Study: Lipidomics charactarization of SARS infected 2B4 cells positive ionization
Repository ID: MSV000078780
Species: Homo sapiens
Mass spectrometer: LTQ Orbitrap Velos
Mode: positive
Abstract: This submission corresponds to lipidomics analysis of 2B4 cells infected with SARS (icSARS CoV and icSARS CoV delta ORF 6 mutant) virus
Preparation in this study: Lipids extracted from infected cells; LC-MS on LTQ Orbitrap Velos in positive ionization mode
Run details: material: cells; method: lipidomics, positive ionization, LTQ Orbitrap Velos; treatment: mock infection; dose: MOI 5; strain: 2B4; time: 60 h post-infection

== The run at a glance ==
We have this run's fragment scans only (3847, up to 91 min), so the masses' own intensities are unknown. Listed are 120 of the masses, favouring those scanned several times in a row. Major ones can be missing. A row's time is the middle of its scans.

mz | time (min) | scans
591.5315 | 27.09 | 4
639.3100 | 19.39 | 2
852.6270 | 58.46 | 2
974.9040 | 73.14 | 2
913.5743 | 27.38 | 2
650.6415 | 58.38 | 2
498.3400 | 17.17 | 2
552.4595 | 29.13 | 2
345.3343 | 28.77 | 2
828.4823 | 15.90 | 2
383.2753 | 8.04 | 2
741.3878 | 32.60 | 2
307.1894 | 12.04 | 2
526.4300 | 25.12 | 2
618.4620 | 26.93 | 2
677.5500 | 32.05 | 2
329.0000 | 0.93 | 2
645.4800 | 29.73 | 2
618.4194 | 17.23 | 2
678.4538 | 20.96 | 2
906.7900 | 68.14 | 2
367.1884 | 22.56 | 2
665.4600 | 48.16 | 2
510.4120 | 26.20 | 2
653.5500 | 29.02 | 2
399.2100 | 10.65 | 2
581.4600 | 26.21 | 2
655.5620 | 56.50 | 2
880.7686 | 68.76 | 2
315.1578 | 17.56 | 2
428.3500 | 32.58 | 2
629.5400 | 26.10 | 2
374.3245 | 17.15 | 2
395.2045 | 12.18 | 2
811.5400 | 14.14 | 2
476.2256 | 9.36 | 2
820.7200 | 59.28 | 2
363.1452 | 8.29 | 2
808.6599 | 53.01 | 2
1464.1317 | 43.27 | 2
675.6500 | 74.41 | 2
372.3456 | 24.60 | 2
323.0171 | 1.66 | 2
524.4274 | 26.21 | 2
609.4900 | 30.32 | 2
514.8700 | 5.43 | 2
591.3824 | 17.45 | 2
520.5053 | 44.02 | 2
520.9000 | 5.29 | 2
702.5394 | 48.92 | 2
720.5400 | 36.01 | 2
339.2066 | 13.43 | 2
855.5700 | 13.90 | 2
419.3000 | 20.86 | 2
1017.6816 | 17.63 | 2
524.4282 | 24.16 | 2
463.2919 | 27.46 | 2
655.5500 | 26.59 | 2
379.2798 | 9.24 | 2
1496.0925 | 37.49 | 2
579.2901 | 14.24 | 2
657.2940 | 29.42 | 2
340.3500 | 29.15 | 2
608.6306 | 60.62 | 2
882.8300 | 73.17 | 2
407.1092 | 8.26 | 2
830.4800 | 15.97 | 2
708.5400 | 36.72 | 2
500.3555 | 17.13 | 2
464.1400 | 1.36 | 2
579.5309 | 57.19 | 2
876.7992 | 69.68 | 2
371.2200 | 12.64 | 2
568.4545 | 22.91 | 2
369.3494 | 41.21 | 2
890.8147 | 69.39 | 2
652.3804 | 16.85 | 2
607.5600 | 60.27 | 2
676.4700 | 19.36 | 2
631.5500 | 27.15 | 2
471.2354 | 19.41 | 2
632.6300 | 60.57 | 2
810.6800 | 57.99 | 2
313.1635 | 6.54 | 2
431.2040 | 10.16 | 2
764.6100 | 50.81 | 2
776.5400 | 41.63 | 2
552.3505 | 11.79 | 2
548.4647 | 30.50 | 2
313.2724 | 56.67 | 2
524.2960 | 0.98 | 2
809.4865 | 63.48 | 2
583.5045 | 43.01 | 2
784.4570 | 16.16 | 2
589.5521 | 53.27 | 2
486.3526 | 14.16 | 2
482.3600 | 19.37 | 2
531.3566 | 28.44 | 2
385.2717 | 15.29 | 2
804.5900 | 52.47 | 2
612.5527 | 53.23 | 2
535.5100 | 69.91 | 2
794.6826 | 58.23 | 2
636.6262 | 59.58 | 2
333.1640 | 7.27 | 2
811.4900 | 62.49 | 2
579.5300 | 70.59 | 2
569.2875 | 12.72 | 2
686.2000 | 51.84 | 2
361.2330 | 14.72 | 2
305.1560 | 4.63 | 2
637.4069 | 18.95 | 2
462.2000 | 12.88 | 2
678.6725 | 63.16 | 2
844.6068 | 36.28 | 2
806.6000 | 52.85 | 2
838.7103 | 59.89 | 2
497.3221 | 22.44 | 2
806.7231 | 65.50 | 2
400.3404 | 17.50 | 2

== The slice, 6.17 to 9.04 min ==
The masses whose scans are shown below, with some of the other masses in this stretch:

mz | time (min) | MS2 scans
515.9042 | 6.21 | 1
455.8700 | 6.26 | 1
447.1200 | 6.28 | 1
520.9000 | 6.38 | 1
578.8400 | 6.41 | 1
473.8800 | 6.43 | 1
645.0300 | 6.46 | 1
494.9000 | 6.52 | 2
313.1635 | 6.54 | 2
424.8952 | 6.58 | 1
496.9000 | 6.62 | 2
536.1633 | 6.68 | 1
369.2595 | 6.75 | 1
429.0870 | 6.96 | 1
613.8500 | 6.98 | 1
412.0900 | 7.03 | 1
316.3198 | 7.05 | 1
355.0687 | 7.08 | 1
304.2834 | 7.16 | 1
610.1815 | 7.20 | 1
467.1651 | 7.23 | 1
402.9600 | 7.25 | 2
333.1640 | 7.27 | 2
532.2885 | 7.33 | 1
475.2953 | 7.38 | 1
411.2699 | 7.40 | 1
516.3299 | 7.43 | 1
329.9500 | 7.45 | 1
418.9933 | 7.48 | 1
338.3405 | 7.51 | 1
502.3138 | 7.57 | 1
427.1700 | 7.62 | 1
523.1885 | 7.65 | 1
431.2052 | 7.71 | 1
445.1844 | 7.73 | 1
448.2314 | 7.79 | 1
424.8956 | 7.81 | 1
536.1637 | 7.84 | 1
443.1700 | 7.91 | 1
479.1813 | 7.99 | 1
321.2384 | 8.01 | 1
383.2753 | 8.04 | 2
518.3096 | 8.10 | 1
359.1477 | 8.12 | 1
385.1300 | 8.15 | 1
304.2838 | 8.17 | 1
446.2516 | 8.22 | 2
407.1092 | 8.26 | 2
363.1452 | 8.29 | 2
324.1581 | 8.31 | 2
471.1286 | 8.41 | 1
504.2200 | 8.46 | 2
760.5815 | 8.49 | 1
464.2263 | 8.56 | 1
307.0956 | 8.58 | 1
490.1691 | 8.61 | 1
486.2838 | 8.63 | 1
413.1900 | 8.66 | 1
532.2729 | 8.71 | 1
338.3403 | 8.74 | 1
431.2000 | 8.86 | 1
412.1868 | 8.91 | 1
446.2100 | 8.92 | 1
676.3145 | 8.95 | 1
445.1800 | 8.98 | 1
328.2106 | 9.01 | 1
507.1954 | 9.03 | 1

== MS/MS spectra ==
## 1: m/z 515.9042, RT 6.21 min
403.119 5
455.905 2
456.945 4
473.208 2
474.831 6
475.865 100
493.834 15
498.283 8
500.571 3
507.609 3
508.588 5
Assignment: Likely inorganic or metal-containing ion. A better scan would help confirm this. (p = 0.58)

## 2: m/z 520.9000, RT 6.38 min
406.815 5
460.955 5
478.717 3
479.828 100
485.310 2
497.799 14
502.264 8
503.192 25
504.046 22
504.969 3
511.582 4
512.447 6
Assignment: Likely inorganic or metal-containing ion. A better scan would help confirm this. (p = 0.77)

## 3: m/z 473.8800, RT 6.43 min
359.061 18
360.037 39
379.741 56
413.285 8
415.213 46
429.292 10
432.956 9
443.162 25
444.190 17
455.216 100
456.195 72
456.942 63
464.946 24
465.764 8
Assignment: Likely inorganic or metal-containing ion. A better scan would help confirm this. (p = 0.78)

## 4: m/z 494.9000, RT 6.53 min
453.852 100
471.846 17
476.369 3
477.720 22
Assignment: Likely inorganic or metal-containing ion. (p = 0.80)

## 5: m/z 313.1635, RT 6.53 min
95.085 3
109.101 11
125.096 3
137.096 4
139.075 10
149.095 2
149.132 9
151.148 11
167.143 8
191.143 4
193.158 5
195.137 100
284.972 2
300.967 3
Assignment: Tentative composition C16H25O6+. (p = 0.69).
Assigned peaks: 109.101 C8H13+; 137.096 C9H13O+; 139.075 C8H11O2+; 149.132 C11H17+; 151.148 C11H19+; 167.143 C11H19O+; 191.143 C13H19O+; 193.158 C13H21O+; 195.137 C12H19O2+

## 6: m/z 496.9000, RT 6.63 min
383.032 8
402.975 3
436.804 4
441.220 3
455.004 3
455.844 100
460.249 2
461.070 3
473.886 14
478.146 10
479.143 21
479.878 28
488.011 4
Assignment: Likely inorganic or metal-containing ion. A better scan would help confirm this. (p = 0.78)

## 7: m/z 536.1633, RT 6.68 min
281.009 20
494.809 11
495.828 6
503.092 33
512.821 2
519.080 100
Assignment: Likely siloxane background ion. A better scan would help confirm this. (p = 0.93)

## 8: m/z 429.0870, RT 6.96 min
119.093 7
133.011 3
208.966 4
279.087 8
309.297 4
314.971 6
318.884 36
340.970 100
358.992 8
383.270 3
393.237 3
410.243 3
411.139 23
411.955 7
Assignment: Likely siloxane background ion. A better scan would help confirm this. (p = 0.93)

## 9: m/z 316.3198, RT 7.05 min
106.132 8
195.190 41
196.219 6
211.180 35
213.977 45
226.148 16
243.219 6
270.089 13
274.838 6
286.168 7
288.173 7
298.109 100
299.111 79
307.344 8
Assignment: Tentative composition C19H42NO2+. Some main peaks are unassigned, so the spectrum may be mixed.

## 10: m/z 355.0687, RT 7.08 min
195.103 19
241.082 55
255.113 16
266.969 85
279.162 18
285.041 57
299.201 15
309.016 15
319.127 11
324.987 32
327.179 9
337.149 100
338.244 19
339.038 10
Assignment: Likely siloxane background ion. A better scan would help confirm this. (p = 0.93)

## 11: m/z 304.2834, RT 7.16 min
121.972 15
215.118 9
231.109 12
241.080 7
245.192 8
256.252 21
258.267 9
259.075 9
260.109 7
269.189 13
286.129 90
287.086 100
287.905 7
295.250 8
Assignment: The ion is C17H38NO3+. A better scan would help confirm this. Some main peaks are unassigned, so the spectrum may be mixed.

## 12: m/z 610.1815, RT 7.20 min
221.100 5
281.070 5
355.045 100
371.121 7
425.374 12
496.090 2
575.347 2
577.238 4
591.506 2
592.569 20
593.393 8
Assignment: Likely siloxane background ion. A better scan would help confirm this. (p = 0.93)

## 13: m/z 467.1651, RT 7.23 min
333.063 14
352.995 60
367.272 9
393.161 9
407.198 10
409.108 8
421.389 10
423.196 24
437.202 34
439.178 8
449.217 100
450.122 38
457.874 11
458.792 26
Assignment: Tentative composition C24H28NaO8+. A better scan would help confirm this. Some main peaks are unassigned, so the spectrum may be mixed.

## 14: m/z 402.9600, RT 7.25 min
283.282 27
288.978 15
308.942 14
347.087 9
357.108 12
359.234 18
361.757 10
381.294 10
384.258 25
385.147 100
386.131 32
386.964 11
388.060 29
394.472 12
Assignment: Likely inorganic or metal-containing ion. A better scan would help confirm this. (p = 0.78)

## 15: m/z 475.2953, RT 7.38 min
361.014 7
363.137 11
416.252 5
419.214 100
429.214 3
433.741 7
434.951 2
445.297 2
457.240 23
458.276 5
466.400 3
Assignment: Tentative composition C28H44O4P+. A better scan would help confirm this. Some main peaks are unassigned, so the spectrum may be mixed.

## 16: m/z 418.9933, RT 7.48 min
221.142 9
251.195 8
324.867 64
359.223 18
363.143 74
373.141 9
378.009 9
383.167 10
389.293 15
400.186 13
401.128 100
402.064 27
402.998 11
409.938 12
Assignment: Likely inorganic or metal-containing ion. A better scan would help confirm this. (p = 0.78)

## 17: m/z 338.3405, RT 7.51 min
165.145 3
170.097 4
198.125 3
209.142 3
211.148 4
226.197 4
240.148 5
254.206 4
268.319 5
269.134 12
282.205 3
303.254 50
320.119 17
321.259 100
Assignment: Tentative composition C22H44NO+. A better scan would help confirm this. Some main peaks are unassigned, so the spectrum may be mixed.

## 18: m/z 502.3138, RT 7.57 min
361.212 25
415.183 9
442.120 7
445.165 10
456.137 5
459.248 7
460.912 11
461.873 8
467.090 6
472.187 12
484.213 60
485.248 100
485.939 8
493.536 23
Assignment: Tentative composition C29H44NO6+. A better scan would help confirm this. Some main peaks are unassigned, so the spectrum may be mixed.

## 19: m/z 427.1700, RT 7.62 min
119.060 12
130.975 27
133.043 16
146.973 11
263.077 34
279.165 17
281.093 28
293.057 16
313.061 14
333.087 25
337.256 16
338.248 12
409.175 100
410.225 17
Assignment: Tentative composition C22H28NaO7+. Another ion of the same compound would help confirm this. Some main peaks are unassigned, so the spectrum may be mixed.

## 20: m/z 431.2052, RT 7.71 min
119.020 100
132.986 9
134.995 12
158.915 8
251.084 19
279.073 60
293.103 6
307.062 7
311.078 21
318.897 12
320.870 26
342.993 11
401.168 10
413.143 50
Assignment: Tentative composition C24H31O7+. A better scan would help confirm this. Some main peaks are unassigned, so the spectrum may be mixed.

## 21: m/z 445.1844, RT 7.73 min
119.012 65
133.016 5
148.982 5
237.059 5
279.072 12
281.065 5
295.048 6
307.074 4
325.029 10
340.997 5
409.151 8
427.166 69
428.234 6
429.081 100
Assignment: The ion is C24H29O8+. A better scan would help confirm this. Some main peaks are unassigned, so the spectrum may be mixed.

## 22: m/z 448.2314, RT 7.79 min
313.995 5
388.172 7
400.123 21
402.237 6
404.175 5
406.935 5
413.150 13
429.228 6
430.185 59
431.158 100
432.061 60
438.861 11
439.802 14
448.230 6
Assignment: Tentative composition C24H34NO7+. Another ion of the same compound would help confirm this. Some main peaks are unassigned, so the spectrum may be mixed.

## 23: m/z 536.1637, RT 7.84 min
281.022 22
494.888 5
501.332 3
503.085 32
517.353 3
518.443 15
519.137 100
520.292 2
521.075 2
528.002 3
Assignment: Likely siloxane background ion. A better scan would help confirm this. (p = 0.93)

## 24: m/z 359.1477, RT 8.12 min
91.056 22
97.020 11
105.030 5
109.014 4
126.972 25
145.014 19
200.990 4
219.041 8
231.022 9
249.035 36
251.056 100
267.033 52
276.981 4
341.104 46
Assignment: Tentative composition C20H23O6+. A better scan would help confirm this. Some main peaks are unassigned, so the spectrum may be mixed.

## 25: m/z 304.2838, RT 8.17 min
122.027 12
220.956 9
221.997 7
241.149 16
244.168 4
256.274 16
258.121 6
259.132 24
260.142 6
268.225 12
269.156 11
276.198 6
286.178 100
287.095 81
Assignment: Tentative composition C17H38NO3+. A better scan would help confirm this. Some main peaks are unassigned, so the spectrum may be mixed.

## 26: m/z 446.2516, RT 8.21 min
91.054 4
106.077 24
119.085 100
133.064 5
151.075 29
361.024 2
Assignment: Formula candidates: C25H36NO6+ 0.83. If C25H36NO6+: assigned product ions: 151.075 C9H11O2+, 133.064 C9H9O+, 119.085 C9H11+.

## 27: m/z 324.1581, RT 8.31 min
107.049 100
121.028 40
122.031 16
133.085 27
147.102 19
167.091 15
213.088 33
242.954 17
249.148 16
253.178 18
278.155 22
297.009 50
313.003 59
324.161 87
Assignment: Tentative composition C20H22NO3+.

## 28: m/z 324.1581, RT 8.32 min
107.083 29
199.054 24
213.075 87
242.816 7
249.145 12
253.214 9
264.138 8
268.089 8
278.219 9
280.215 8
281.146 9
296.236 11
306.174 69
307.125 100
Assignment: Tentative composition C20H22NO3+. A better scan would help confirm this. Some main peaks are unassigned, so the spectrum may be mixed.

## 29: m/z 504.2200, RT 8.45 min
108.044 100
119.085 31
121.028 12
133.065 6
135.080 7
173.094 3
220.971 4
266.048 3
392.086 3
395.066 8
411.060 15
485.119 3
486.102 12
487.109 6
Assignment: Low-mass fragments fit 135.080 C9H11O+, 119.085 C9H11+, 108.044 C6H6NO+.

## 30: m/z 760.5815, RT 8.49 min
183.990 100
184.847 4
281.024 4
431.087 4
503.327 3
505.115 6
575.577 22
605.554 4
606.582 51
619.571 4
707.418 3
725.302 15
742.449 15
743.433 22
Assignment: The ion is C42H83NO8P+. (p = 0.95).
Assigned peaks: 183.990 C7H5O4P+•; 606.582 C39H76NO3+

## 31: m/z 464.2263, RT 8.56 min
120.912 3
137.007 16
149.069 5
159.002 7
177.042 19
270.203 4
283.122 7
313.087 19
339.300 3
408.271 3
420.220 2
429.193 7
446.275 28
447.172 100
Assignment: Tentative composition C24H34NO8+. A better scan would help confirm this. Some main peaks are unassigned, so the spectrum may be mixed.

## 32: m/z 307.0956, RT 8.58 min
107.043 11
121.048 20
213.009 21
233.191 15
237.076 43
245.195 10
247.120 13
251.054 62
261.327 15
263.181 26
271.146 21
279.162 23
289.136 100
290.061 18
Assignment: Tentative composition C19H15O4+. A better scan would help confirm this. Some main peaks are unassigned, so the spectrum may be mixed.

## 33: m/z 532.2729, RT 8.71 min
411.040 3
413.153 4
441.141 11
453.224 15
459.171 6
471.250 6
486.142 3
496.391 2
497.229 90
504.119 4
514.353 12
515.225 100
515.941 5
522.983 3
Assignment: Tentative composition C25H42NO11+. Another ion of the same compound would help confirm this. Some main peaks are unassigned, so the spectrum may be mixed.

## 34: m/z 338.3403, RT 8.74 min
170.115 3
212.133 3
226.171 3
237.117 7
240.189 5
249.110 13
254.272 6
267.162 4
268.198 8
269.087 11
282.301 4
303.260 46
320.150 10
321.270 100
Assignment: The ion is C22H44NO+. A better scan would help confirm this. Some main peaks are unassigned, so the spectrum may be mixed.

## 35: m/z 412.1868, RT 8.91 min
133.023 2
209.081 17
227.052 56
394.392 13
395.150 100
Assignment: The ion is C21H31ClNO5+. A better scan would help confirm this.

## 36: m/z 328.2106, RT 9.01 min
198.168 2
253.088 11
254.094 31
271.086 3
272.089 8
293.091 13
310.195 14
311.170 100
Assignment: Tentative composition C17H30NO5+. A better scan would help confirm this.

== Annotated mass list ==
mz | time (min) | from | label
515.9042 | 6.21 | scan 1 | probably an inorganic or metal-containing ion
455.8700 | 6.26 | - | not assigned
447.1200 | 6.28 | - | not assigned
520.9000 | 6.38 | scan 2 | probably an inorganic or metal-containing ion
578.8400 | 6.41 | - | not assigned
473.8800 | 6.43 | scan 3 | probably an inorganic or metal-containing ion
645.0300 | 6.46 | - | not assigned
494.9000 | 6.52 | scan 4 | probably an inorganic or metal-containing ion
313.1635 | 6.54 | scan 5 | tentatively C16H25O6+
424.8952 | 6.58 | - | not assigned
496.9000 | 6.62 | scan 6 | probably an inorganic or metal-containing ion
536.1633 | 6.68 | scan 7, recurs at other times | probably a siloxane background ion (perhaps background, or a peak's tail)
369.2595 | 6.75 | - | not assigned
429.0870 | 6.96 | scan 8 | probably a siloxane background ion
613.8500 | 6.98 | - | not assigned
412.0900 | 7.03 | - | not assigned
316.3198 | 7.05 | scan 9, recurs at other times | tentatively C19H42NO2+ (the spectrum may be mixed) (perhaps background, or a peak's tail)
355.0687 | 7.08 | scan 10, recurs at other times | probably a siloxane background ion (perhaps background, or a peak's tail)
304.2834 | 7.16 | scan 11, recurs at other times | probably C17H38NO3+ (the spectrum may be mixed) (perhaps background, or a peak's tail)
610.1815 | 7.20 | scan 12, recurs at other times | probably a siloxane background ion (perhaps background, or a peak's tail)
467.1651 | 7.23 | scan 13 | tentatively C24H28NaO8+ (the spectrum may be mixed)
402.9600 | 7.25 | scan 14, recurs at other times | probably an inorganic or metal-containing ion (perhaps background, or a peak's tail)
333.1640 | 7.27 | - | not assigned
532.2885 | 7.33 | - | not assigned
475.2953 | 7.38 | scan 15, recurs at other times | tentatively C28H44O4P+ (the spectrum may be mixed) (perhaps background, or a peak's tail)
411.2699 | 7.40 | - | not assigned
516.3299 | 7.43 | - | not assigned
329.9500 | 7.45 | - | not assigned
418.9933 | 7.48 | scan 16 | probably an inorganic or metal-containing ion
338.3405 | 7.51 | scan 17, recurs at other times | tentatively C22H44NO+ (the spectrum may be mixed) (perhaps background, or a peak's tail)
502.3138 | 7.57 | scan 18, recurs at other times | tentatively C29H44NO6+ (the spectrum may be mixed) (perhaps background, or a peak's tail)
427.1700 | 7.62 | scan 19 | tentatively C22H28NaO7+ (the spectrum may be mixed)
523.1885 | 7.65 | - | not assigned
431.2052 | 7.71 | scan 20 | tentatively C24H31O7+ (the spectrum may be mixed)
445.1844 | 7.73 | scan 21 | probably C24H29O8+ (the spectrum may be mixed)
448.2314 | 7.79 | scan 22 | tentatively C24H34NO7+ (the spectrum may be mixed)
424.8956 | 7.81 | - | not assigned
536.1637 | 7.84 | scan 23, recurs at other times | probably a siloxane background ion (perhaps background, or a peak's tail)
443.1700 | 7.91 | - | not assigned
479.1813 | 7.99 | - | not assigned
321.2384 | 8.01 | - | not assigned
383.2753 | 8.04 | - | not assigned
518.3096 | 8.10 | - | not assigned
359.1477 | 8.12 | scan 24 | tentatively C20H23O6+ (the spectrum may be mixed)
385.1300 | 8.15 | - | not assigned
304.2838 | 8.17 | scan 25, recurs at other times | tentatively C17H38NO3+ (the spectrum may be mixed) (perhaps background, or a peak's tail)
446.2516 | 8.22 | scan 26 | not assigned
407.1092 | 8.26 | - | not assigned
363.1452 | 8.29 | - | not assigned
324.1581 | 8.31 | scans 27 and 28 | tentatively C20H22NO3+
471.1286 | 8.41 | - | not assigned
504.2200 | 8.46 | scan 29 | not assigned
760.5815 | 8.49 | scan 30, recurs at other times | C42H83NO8P+ (perhaps background, or a peak's tail)
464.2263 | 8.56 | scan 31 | tentatively C24H34NO8+ (the spectrum may be mixed)
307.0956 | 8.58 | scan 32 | tentatively C19H15O4+ (the spectrum may be mixed)
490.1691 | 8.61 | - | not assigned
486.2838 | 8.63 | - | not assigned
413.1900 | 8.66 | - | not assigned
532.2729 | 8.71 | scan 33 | tentatively C25H42NO11+ (the spectrum may be mixed)
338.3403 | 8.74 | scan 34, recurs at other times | probably C22H44NO+ (the spectrum may be mixed) (perhaps background, or a peak's tail)
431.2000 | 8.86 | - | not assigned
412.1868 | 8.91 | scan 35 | probably C21H31ClNO5+
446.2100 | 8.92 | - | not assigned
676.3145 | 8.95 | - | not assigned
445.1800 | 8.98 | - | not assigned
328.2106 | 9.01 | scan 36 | tentatively C17H30NO5+
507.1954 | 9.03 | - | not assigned